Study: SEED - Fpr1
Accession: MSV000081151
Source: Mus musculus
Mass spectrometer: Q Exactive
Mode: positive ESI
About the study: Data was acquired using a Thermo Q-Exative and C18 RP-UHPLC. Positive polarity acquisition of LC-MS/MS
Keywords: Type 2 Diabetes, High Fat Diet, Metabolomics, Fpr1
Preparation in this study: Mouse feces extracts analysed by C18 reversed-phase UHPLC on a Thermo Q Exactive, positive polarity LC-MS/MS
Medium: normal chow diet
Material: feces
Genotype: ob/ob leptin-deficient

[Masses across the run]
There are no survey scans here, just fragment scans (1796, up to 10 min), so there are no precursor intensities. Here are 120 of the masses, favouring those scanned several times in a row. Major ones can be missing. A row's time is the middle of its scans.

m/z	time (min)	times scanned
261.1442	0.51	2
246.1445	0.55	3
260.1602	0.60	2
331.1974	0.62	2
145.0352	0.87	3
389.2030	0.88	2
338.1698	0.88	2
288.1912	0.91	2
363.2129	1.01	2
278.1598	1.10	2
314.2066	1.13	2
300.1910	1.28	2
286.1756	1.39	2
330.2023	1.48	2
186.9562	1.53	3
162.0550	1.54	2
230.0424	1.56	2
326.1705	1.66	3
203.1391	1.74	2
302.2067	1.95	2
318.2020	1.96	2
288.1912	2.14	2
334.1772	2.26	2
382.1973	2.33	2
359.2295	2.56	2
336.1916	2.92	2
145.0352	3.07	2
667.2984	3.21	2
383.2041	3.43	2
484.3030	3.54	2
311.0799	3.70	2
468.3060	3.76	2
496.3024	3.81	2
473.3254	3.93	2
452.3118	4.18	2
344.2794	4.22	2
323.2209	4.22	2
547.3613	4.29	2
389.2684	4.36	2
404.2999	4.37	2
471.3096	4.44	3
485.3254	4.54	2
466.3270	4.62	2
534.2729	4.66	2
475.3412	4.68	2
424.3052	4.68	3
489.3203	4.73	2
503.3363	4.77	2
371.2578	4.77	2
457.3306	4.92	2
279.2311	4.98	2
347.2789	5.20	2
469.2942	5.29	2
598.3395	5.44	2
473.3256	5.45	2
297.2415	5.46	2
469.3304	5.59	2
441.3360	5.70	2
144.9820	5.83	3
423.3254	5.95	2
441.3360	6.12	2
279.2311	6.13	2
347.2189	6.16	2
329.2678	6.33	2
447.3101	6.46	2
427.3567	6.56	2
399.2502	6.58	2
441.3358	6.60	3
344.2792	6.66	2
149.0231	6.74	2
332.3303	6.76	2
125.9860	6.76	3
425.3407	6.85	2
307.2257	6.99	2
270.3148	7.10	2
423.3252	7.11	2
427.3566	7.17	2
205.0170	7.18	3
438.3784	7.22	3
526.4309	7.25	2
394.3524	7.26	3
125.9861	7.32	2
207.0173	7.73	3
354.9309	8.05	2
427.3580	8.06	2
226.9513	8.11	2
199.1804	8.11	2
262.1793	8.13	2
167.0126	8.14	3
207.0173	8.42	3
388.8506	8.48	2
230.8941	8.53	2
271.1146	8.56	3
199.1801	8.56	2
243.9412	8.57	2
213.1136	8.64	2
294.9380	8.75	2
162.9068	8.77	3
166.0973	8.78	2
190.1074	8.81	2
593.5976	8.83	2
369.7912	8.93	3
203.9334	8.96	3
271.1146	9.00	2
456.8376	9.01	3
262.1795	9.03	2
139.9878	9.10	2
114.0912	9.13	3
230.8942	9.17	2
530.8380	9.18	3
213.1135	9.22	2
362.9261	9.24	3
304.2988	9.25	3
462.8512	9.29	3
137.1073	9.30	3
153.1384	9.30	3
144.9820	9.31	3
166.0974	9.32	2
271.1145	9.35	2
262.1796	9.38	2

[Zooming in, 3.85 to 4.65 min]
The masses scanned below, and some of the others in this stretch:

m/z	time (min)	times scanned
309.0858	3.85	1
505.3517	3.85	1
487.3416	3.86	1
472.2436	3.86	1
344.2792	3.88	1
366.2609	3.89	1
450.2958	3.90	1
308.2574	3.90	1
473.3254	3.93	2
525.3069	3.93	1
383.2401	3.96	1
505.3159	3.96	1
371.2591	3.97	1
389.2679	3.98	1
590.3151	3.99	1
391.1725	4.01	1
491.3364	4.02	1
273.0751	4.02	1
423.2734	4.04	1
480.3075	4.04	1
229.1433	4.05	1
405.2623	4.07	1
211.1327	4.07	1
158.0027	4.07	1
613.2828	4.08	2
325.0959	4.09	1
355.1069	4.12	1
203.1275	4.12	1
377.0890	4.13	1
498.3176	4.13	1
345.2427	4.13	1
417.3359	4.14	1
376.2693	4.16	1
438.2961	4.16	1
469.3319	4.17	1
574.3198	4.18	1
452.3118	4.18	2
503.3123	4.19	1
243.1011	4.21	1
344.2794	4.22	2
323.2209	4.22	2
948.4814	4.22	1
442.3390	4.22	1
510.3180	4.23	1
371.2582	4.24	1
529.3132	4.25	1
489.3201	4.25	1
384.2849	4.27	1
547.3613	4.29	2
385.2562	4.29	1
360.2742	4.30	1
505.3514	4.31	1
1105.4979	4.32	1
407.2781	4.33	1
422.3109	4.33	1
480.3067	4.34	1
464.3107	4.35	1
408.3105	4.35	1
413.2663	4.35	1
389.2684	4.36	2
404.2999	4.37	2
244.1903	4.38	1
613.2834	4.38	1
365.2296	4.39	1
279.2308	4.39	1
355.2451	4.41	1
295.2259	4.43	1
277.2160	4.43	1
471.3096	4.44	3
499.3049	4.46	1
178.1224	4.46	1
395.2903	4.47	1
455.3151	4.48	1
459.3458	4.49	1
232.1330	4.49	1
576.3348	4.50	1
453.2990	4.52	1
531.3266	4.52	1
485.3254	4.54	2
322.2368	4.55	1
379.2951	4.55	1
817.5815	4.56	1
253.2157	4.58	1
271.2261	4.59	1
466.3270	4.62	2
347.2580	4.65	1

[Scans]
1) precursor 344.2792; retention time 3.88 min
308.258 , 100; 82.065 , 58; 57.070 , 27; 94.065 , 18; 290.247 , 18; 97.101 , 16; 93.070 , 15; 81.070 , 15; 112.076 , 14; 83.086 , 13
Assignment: The ion is C19H38NO4+. (p = 0.99).
Annotated peaks:
  57.070 C4H9+
  81.070 C6H9+
  82.065 C5H8N+
  83.086 C6H11+
  93.070 C7H9+
  94.065 C6H8N+
  97.101 C7H13+
  112.076 C6H10NO+
  290.247 C19H32NO+
  308.258 C19H34NO2+

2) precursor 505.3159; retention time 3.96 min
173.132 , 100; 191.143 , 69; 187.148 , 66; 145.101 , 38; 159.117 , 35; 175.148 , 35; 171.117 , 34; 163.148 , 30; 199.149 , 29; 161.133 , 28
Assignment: Likely formula C29H44O7 ([M+H]+, ion C29H45O7+). (p = 0.95).
Annotated peaks:
  145.101 C11H13+
  159.117 C12H15+
  161.133 C12H17+
  163.148 C12H19+
  171.117 C13H15+
  173.132 C13H17+
  175.148 C13H19+
  187.148 C14H19+
  191.143 C13H19O+
  199.149 C15H19+

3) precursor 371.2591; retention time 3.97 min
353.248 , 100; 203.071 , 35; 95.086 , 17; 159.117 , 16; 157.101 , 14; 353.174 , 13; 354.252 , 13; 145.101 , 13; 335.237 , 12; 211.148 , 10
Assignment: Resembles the [M+H-H2O]+ spectrum of Deoxycholic acid (CC(CCC(=O)O)C1CCC2C3CCC4CC(O)CCC4(C)C3CC(O)C12C, m/z 375.2894); the precursor differs by -H4. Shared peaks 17, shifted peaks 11. That gives C24H35O3+. The formula is firmer than the structure.
Annotated peaks:
  95.086 C7H11+
  145.101 C11H13+
  157.101 C12H13+
  159.117 C12H15+
  211.148 C16H19+
  335.237 C24H31O+
  353.248 C24H33O2+

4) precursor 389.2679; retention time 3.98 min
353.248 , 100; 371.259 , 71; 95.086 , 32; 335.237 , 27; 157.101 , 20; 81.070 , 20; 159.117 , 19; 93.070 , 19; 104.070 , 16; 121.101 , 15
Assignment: The ion is C24H37O4+. (p = 1.00). Class: Steroids and steroid derivatives.
Annotated peaks:
  81.070 C6H9+
  93.070 C7H9+
  95.086 C7H11+
  121.101 C9H13+
  157.101 C12H13+
  159.117 C12H15+
  335.237 C24H31O+
  353.248 C24H33O2+
  371.259 C24H35O3+

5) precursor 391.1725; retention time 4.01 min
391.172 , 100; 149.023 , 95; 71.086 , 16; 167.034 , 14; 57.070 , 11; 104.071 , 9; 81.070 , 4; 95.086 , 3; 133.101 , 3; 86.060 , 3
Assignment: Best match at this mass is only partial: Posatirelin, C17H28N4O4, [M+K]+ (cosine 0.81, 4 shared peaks). By mass alone: 104.071 C4H10NO2+, 71.086 C5H11+, 57.070 C4H9+.

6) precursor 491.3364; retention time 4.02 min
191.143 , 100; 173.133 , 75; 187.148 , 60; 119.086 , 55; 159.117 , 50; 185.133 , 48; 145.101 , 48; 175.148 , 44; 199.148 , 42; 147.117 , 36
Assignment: By mass alone: 173.133 C13H17+, 159.117 C12H15+, 147.117 C11H15+, 145.101 C11H13+, 119.086 C9H11+.

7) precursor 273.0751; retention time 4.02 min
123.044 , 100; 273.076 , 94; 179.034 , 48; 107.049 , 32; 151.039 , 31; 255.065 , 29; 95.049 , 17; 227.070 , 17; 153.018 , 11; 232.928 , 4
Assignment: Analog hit: Dihydrodaidzein | O=C1c2ccc(O)cc2OCC1c1ccc(O)cc1 | [M+H]+ | delta +15.9949 | +O. 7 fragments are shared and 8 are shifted. Likely C15H12O5, observed as [M+H]+. Probably an extra oxygen (hydroxylated or oxidized form); the site is not known. The formula is firmer than the structure.
Annotated peaks:
  95.049 C6H7O+
  107.049 C7H7O+
  123.044 C7H7O2+
  151.039 C8H7O3+
  153.018 C7H5O4+
  179.034 C9H7O4+
  227.070 C14H11O3+
  255.065 C15H11O4+
  273.076 precursor

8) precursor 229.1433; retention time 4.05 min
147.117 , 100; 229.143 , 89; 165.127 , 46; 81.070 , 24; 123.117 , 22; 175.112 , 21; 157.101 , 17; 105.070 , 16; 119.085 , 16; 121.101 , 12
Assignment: [M+H]+ of FA 12:2;O2, C12H20O4; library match, given at the level the spectrum supports.
Annotated peaks:
  81.070 C6H9+
  105.070 C8H9+
  119.085 C9H11+
  121.101 C9H13+
  123.117 C9H15+
  147.117 C11H15+
  157.101 C12H13+
  165.127 C11H17O+
  175.112 C12H15O+
  229.143 precursor

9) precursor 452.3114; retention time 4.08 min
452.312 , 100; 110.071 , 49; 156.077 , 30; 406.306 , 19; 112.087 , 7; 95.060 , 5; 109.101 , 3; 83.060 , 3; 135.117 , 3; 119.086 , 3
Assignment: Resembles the [M+H-H2O]+ spectrum of His-CA (CC(CCC(=O)NC(Cc1c[nH]cn1)C(=O)O)C1CCC2C3C(O)CC4CC(O)CCC4(C)C3CC(O)C12C, m/z 528.3432); the precursor differs by -C6H4. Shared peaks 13, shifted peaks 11. Ion formula C24H42N3O5+. The link is tentative.
Annotated peaks:
  83.060 C4H7N2+
  95.060 C5H7N2+
  109.101 C8H13+
  110.071 C5H8N3+
  112.087 C5H10N3+
  119.086 C9H11+
  135.117 C10H15+
  156.077 C6H10N3O2+
  452.312 precursor

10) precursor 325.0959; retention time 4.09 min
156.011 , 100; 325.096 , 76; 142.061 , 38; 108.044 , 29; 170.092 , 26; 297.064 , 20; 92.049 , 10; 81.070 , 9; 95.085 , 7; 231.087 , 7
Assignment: Likely formula C13H16N4O4S ([M+H]+, ion C13H17N4O4S+). (p = 0.97).
Annotated peaks:
  81.070 C6H9+
  92.049 C6H6N+
  95.085 C7H11+
  108.044 C6H6NO+
  142.061 C5H8N3O2+
  156.011 C6H6NO2S+
  170.092 C7H12N3O2+
  231.087 C11H11N4O2+
  297.064 C11H13N4O4S+
  325.096 precursor
Structure candidates for C13H16N4O4S [M+H]+, most likely first:
  CCOc1nc(NS(=O)(=O)c2ccc(N)cc2)cc(OC)n1 (in silico) (0.09)
  CCOc1cc(NS(=O)(=O)c2ccc(N)cc2)nc(OC)n1 (in silico) (0.05)
  CCOc1cc(OC)nc(NS(=O)(=O)c2ccc(N)cc2)n1 (in silico) (0.03)
  something else (0.83)

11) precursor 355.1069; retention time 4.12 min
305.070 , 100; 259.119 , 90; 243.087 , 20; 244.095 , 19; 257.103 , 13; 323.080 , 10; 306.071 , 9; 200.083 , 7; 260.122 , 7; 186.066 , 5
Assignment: Likely formula C14H18N4O5S ([M+H]+, ion C14H19N4O5S+). (p = 0.96).
Annotated peaks:
  186.066 C10H8N3O+
  200.083 C11H10N3O+
  243.087 C12H11N4O2+
  244.095 C12H12N4O2+•
  257.103 C13H13N4O2+
  259.119 C13H15N4O2+
  305.070 C13H13N4O3S+
  323.080 C13H15N4O4S+

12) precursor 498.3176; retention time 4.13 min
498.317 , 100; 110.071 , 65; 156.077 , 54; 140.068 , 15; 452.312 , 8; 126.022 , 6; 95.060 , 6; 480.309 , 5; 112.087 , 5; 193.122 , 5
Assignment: Level 4: C25H43N3O7 | [M+H]+.
Annotated peaks:
  95.060 C5H7N2+
  110.071 C5H8N3+
  112.087 C5H10N3+
  156.077 C6H10N3O2+
  193.122 C12H17O2+
  452.312 C24H42N3O5+
  480.309 C25H42N3O6+
  498.317 precursor

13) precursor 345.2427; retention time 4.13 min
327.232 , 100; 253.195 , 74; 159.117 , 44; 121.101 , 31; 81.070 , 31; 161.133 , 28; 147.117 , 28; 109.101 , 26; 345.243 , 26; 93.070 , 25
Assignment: Precursor loses H2O to 327.232. By mass alone: 161.133 C12H17+, 159.117 C12H15+, 147.117 C11H15+, 121.101 C9H13+, 109.101 C8H13+, 93.070 C7H9+, 81.070 C6H9+.

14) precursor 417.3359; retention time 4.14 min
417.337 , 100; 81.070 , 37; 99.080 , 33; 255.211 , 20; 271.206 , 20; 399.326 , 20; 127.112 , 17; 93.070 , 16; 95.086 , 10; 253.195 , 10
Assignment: Precursor ion composition C27H45O3+; no structure assigned.
Annotated peaks:
  81.070 C6H9+
  93.070 C7H9+
  95.086 C7H11+
  99.080 C6H11O+
  127.112 C8H15O+
  255.211 C19H27+
  271.206 C19H27O+
  399.326 C27H43O2+
  417.337 precursor

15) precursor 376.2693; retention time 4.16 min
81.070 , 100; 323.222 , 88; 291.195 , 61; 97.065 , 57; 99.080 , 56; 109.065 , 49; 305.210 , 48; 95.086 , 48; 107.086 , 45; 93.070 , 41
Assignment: Likely formula C19H34O6 ([M+NH4]+, ion C19H38NO6+). (p = 0.97).
Annotated peaks:
  81.070 C6H9+
  93.070 C7H9+
  95.086 C7H11+
  97.065 C6H9O+
  99.080 C6H11O+
  107.086 C8H11+
  109.065 C7H9O+
  291.195 C18H27O3+
  305.210 C19H29O3+
  323.222 C19H31O4+

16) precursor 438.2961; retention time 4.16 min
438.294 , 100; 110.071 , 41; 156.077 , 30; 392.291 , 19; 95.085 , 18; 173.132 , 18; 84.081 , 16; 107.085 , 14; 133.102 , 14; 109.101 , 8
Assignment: Ion formula probably C23H40N3O5+. (p = 0.53).
Annotated peaks:
  84.081 C5H10N+
  95.085 C7H11+
  107.085 C8H11+
  109.101 C8H13+
  110.071 C5H8N3+
  133.102 C10H13+
  156.077 C6H10N3O2+
  173.132 C13H17+
  392.291 C22H38N3O3+
  438.294 precursor

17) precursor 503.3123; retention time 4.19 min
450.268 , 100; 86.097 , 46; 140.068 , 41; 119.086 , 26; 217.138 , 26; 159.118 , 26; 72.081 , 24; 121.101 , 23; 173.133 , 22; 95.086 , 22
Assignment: Ion formula probably C25H47N2O6S+. (p = 0.69).
Annotated peaks:
  72.081 C4H10N+
  86.097 C5H12N+
  95.086 C7H11+
  119.086 C9H11+
  121.101 C9H13+
  159.118 C12H15+
  173.133 C13H17+
  217.138 C10H21N2OS+
  450.268 C25H40NO4S+

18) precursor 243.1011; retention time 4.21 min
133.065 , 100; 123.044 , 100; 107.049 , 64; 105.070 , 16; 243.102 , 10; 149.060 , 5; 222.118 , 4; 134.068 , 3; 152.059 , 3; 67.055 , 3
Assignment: C15H14O3, seen as [M+H]+. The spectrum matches Equol, Oc1ccc(C2COc3cc(O)ccc3C2)cc1 (MSI level 2).
Annotated peaks:
  105.070 C8H9+
  107.049 C7H7O+ hydroxybenzyl
  123.044 C7H7O2+
  133.065 C9H9O+
  149.060 C9H9O2+ (*C1COc2cc(O)ccc2C1)
  243.102 precursor

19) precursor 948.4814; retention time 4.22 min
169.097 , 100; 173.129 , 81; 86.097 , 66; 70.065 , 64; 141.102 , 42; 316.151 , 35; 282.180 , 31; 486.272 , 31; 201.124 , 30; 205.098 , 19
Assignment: Likely formula C47H65N9O12 ([M+H]+, ion C47H66N9O12+). (p = 0.86).
Annotated peaks:
  70.065 C4H8N+
  86.097 C5H12N+
  141.102 C7H13N2O+
  169.097 C8H13N2O2+
  173.129 C8H17N2O2+
  201.124 C9H17N2O3+
  205.098 C11H13N2O2+
  282.180 C14H24N3O3+

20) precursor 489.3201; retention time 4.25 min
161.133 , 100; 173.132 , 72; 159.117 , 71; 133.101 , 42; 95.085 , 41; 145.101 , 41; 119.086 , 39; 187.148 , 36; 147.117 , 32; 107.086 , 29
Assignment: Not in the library, but it fragments like a known compound (CC1CCC2(C(=O)O)CCC3(C)C(=CCC4C5(C)C(O)C(O)C(O)C(C)(C)C5CCC43C)C2C1(C)O) offset by -16.0313 = -CH4. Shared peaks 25, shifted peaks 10. Formula C29H44O6, [M+H]+. The scaffold is a hypothesis.
Annotated peaks:
  95.085 C7H11+
  107.086 C8H11+
  119.086 C9H11+
  133.101 C10H13+
  145.101 C11H13+
  147.117 C11H15+
  159.117 C12H15+
  161.133 C12H17+
  173.132 C13H17+
  187.148 C14H19+

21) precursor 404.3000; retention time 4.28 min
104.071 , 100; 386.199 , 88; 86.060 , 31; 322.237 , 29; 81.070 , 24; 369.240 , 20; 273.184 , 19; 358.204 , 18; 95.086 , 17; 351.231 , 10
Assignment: The ion is C21H42NO6+. Another ion of the same compound would help confirm this. (p = 0.93).
Annotated peaks:
  81.070 C6H9+
  86.060 C4H8NO+
  95.086 C7H11+
  104.071 C4H10NO2+
  273.184 C18H25O2+
  322.237 C19H32NO3+

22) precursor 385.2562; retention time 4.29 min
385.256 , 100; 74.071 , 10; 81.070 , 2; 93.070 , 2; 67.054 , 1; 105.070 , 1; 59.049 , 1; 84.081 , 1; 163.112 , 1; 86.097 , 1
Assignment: By mass alone: 105.070 C8H9+, 93.070 C7H9+, 86.097 C5H12N+, 84.081 C5H10N+, 81.070 C6H9+, 74.071 C2H8N3+, 67.054 C5H7+, 59.049 C3H7O+.

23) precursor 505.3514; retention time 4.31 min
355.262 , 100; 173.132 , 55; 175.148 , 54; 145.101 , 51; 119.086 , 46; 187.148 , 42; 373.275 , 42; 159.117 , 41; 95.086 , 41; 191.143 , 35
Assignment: Likely formula C30H48O6 ([M+H]+, ion C30H49O6+). (p = 0.70).
Annotated peaks:
  95.086 C7H11+
  119.086 C9H11+
  145.101 C11H13+
  159.117 C12H15+
  173.132 C13H17+
  175.148 C13H19+
  187.148 C14H19+
  191.143 C13H19O+
  355.262 C24H35O2+
  373.275 C24H37O3+

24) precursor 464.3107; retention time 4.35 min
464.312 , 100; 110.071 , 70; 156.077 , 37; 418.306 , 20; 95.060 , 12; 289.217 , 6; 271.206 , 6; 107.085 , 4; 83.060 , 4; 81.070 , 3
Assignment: The ion is C25H42N3O5+. (p = 0.98).
Annotated peaks:
  81.070 C6H9+
  83.060 C4H7N2+
  95.060 C5H7N2+
  107.085 C8H11+
  110.071 C5H8N3+
  156.077 C6H10N3O2+
  271.206 C19H27O+
  289.217 C19H29O2+
  418.306 C24H40N3O3+
  464.312 precursor

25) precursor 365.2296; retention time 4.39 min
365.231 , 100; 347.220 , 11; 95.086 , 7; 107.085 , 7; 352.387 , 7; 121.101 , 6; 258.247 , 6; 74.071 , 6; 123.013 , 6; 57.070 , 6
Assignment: Ion formula probably C21H33O5+. This scan alone may not settle the call. (p = 0.84).
Annotated peaks:
  57.070 C4H9+
  95.086 C7H11+
  107.085 C8H11+
  121.101 C9H13+
  347.220 C21H31O4+
  365.231 precursor
Structure candidates for C21H32O5 [M+H]+, most likely first:
  Tetrahydrocortisone, CC12CCC(O)CC1CCC1C2C(=O)CC2(C)C1CCC2(O)C(=O)CO (0.23)
  3a,11b,21-Trihydroxy-20-oxo-5b-pregnan-18-al, CC12CCC(O)CC1CCC1C2C(O)CC2(C=O)C(C(=O)CO)CCC12 (0.14)
  Tetrahydroaldosterone, CC12CCC(O)CC1CCC1C2C2CC3(C(O)O2)C(C(=O)CO)CCC13 (0.14)
  CC12CC(=O)C3C(CCC4CC(O)CCC43C)C1CCC2C(O)C(=O)O (0.03)
  CC(=O)C1(O)C(O)CC2C3CCC4CC(O)CCC4(C)C3C(=O)CC21C (0.03)
  something else (0.43)

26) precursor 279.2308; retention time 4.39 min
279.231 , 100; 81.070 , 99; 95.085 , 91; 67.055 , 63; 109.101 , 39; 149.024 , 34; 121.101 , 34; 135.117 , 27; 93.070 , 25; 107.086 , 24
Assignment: The ion is C18H31O2+. (p = 1.00).
Annotated peaks:
  67.055 C5H7+
  81.070 C6H9+
  93.070 C7H9+
  95.085 C7H11+
  107.086 C8H11+
  109.101 C8H13+
  121.101 C9H13+
  135.117 C10H15+
  279.231 precursor

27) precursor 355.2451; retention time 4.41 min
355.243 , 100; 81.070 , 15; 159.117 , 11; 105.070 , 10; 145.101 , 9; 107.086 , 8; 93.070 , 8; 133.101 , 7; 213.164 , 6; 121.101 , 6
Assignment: C20H34O5, [M+H]+: CC1CCC2(CO)C(C(=O)O)=CCCC2C1(C)CCC(CO)CCO or an isomer (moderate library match).
Annotated peaks:
  81.070 C6H9+
  93.070 C7H9+
  105.070 C8H9+
  107.086 C8H11+
  121.101 C9H13+
  133.101 C10H13+
  145.101 C11H13+
  159.117 C12H15+

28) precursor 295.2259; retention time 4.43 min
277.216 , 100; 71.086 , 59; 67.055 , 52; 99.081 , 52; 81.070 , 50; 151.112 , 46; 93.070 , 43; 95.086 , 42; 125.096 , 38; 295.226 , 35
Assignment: The ion is C18H31O3+. (p = 1.00).
Annotated peaks:
  67.055 C5H7+
  71.086 C5H11+
  81.070 C6H9+
  93.070 C7H9+
  95.086 C7H11+
  99.081 C6H11O+
  125.096 C8H13O+
  151.112 C10H15O+
  277.216 C18H29O2+
  295.226 precursor

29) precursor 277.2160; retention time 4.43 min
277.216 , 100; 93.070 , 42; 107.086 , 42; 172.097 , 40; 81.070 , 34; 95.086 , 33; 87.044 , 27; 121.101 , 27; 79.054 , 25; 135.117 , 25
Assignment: The ion is C18H29O2+. (p = 1.00).
Annotated peaks:
  79.054 C6H7+
  81.070 C6H9+
  87.044 C4H7O2+
  93.070 C7H9+
  95.086 C7H11+
  107.086 C8H11+
  121.101 C9H13+
  135.117 C10H15+
  277.216 precursor

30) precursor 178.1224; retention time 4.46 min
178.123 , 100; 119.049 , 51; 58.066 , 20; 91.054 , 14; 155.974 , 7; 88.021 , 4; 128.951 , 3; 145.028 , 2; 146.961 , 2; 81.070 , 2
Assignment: The ion is C11H16NO+. (p = 1.00).
Annotated peaks:
  58.066 C3H8N+
  91.054 C7H7+
  119.049 C8H7O+
  178.123 precursor
Structure candidates for C11H16NO [M]+, most likely first:
  (3-formylphenyl)methyl-trimethylazanium, C[N+](C)(C)Cc1cccc(C=O)c1 (0.34)
  (2-formylphenyl)methyl-trimethylazanium, C[N+](C)(C)Cc1ccccc1C=O (0.27)
  trimethyl(phenacyl)azanium, C[N+](C)(C)CC(=O)c1ccccc1 (0.16)
  (4-formylphenyl)methyl-trimethylazanium, C[N+](C)(C)Cc1ccc(C=O)cc1 (0.04)
  something else (0.19)

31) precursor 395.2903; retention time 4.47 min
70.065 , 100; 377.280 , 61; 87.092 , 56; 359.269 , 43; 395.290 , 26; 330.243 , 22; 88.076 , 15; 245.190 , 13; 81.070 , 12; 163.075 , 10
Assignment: Likely formula C22H38N2O4 ([M+H]+, ion C22H39N2O4+). (p = 0.84).
Annotated peaks:
  70.065 C4H8N+
  81.070 C6H9+
  87.092 C4H11N2+
  88.076 C4H10NO+
  163.075 C10H11O2+
  245.190 C17H25O+
  330.243 C21H32NO2+
  359.269 C22H35N2O2+
  377.280 C22H37N2O3+
  395.290 precursor

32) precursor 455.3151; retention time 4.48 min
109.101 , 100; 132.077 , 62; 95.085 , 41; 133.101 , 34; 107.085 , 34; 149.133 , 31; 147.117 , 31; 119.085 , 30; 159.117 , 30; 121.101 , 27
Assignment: The ion is C29H43O4+. (p = 1.00).
Annotated peaks:
  95.085 C7H11+
  107.085 C8H11+
  109.101 C8H13+
  119.085 C9H11+
  121.101 C9H13+
  133.101 C10H13+
  147.117 C11H15+
  149.133 C11H17+
  159.117 C12H15+

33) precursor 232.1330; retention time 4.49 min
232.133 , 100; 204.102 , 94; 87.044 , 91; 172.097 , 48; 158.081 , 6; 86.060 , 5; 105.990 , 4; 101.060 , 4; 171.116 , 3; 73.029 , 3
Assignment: The ion is C14H18NO2+. (p = 0.99).
Annotated peaks:
  86.060 C4H8NO+
  87.044 C4H7O2+
  204.102 C12H14NO2+
  232.133 precursor

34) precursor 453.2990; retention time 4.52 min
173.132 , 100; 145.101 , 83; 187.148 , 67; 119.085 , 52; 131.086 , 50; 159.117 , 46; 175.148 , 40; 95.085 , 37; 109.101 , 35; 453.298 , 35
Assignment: The ion is C29H41O4+. (p = 1.00).
Annotated peaks:
  95.085 C7H11+
  109.101 C8H13+
  119.085 C9H11+
  131.086 C10H11+
  145.101 C11H13+
  159.117 C12H15+
  173.132 C13H17+
  175.148 C13H19+
  187.148 C14H19+
  453.298 precursor

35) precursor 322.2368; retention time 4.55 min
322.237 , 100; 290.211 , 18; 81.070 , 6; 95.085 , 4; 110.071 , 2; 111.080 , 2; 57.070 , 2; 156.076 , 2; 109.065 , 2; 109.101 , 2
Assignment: The ion is C19H32NO3+. (p = 0.97).
Annotated peaks:
  57.070 C4H9+
  81.070 C6H9+
  95.085 C7H11+
  109.065 C7H9O+
  109.101 C8H13+
  111.080 C7H11O+
  290.211 C18H28NO2+
  322.237 precursor

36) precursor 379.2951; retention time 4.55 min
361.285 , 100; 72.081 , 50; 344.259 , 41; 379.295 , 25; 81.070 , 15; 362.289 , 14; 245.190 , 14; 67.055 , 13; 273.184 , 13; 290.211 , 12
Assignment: The ion is C22H39N2O3+. (p = 1.00).
Annotated peaks:
  67.055 C5H7+
  72.081 C4H10N+
  81.070 C6H9+
  245.190 C17H25O+
  290.211 C18H28NO2+
  344.259 C22H34NO2+
  361.285 C22H37N2O2+
  379.295 precursor

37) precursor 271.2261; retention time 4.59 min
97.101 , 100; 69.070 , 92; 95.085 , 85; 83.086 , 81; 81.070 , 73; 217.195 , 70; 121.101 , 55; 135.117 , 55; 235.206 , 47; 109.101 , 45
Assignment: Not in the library, but it fragments like Nephrosteranic acid (CCCCCCCCCCCC1OC(=O)C(C)C1C(=O)O) offset by -27.9949 = -CO. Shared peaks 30, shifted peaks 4. So [M+H]+ of C16H30O3. The formula is firmer than the structure.
Annotated peaks:
  69.070 C5H9+
  81.070 C6H9+
  83.086 C6H11+
  95.085 C7H11+
  97.101 C7H13+
  109.101 C8H13+
  121.101 C9H13+
  135.117 C10H15+
  217.195 C16H25+
  235.206 C16H27O+

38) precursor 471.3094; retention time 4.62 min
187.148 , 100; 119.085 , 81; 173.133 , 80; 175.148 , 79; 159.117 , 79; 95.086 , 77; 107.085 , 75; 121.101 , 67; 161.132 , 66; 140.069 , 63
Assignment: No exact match. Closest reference: Arjungenin, CC1(C)CCC2(C(=O)O)CCC3(C)C(=CCC4C5(C)CC(O)C(O)C(C)(CO)C5CCC43C)C2C1O ([M+H-H2O]+ 487.3418), shifted by -16.0313 (-CH4). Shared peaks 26, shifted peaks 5. Ion formula C29H43O5+. The link is tentative.
Annotated peaks:
  95.086 C7H11+
  107.085 C8H11+
  119.085 C9H11+
  121.101 C9H13+
  159.117 C12H15+
  161.132 C12H17+
  173.133 C13H17+
  175.148 C13H19+
  187.148 C14H19+

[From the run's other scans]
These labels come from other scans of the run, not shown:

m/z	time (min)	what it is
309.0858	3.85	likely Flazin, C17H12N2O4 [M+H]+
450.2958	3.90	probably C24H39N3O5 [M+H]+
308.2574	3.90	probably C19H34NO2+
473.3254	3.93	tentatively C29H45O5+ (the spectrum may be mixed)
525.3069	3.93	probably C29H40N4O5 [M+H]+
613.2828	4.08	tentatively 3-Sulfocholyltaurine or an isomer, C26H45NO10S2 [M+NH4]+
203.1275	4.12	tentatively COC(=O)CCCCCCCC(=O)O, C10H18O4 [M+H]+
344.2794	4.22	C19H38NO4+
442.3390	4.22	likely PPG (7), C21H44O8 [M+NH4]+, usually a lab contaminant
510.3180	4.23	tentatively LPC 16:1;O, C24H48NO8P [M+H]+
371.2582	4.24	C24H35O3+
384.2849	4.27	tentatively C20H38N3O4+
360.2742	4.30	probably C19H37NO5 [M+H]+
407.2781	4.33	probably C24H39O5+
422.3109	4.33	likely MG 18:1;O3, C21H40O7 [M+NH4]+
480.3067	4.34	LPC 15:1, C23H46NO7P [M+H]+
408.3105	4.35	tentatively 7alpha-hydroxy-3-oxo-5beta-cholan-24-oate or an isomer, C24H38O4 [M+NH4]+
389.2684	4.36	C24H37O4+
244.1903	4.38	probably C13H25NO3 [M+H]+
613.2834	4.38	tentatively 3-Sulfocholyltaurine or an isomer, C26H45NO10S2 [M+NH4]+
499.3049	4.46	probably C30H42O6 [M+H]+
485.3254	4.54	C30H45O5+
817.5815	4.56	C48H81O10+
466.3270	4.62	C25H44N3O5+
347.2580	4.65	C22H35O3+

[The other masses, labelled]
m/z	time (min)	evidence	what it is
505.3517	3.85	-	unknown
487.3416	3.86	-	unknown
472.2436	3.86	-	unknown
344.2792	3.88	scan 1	C19H38NO4+
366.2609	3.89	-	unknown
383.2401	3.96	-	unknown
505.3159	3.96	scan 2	probably C29H44O7 [M+H]+
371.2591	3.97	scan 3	C24H35O3+
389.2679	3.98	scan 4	C24H37O4+
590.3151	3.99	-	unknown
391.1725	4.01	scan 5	unknown
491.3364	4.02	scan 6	unknown
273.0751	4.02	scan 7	probably C15H12O5 [M+H]+
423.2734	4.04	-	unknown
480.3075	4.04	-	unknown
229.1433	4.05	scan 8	putatively FA 12:2;O2, C12H20O4 [M+H]+
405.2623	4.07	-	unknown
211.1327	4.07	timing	probably [M+H-H2O]+ of the molecule that gives 229.1433 (putatively FA 12:2;O2)
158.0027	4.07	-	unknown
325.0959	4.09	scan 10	probably C13H16N4O4S [M+H]+
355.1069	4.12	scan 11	probably C14H18N4O5S [M+H]+
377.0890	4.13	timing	probably [M+Na]+ of the molecule that gives 355.1069 (C14H18N4O5S)
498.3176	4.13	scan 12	probably C25H43N3O7 [M+H]+
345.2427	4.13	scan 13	unknown
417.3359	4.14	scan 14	C27H45O3+
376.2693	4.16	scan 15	probably C19H34O6 [M+NH4]+
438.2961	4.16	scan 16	tentatively C23H40N3O5+
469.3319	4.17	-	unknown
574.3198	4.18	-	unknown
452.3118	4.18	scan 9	C24H42N3O5+
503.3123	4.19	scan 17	tentatively C25H47N2O6S+
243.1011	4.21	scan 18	putatively Equol, C15H14O3 [M+H]+
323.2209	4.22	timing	probably [M+H-2H2O]+ of the molecule that gives 376.2693 (C19H34O6)
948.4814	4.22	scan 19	probably C47H65N9O12 [M+H]+
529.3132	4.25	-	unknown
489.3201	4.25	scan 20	probably C29H44O6 [M+H]+
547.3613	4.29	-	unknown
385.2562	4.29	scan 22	unknown
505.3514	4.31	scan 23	probably C30H48O6 [M+H]+
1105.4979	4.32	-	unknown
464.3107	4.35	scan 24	C25H42N3O5+
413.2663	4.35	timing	probably [M+Na]+ of the molecule that gives 408.3105 (tentatively 7alpha-hydroxy-3-oxo-5beta-cholan-24-oate or an isomer)
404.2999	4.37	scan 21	probably C21H42NO6+
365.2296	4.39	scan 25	tentatively C21H33O5+
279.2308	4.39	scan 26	C18H31O2+
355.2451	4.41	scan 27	tentatively CC1CCC2(CO)C(C(=O)O)=CCCC2C1(C)CCC(CO)CCO or an isomer, C20H34O5 [M+H]+
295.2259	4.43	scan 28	C18H31O3+
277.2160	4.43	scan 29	C18H29O2+
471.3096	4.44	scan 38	C29H43O5+
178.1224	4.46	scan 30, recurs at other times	C11H16NO+ (perhaps background, or a peak's tail)
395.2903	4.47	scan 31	probably C22H38N2O4 [M+H]+
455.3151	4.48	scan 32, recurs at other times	C29H43O4+ (perhaps background, or a peak's tail)
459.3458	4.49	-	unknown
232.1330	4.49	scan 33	C14H18NO2+
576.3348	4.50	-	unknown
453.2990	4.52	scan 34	C29H41O4+
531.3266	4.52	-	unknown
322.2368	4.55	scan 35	C19H32NO3+
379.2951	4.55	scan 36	C22H39N2O3+
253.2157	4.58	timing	probably [M+H-H2O]+ of the molecule that gives 271.2261 (C16H30O3)
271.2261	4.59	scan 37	probably C16H30O3 [M+H]+

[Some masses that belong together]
- At 4.05 min, 2 masses probably come from one molecule, putatively FA 12:2;O2 (C12H20O4): 229.1433 [M+H]+ and 211.1327 [M+H-H2O]+.
- At 4.12 min, 2 masses probably come from one molecule, C14H18N4O5S: 355.1069 [M+H]+ and 377.0890 [M+Na]+.
- At 4.16 min, 2 masses probably come from one molecule, C19H34O6: 376.2693 [M+NH4]+ and 323.2209 [M+H-2H2O]+.
- At 4.35 min, 2 masses probably come from one molecule, tentatively 7alpha-hydroxy-3-oxo-5beta-cholan-24-oate or an isomer (C24H38O4): 408.3105 [M+NH4]+ and 413.2663 [M+Na]+.
- At 4.59 min, 2 masses probably come from one molecule, C16H30O3: 271.2261 [M+H]+ and 253.2157 [M+H-H2O]+.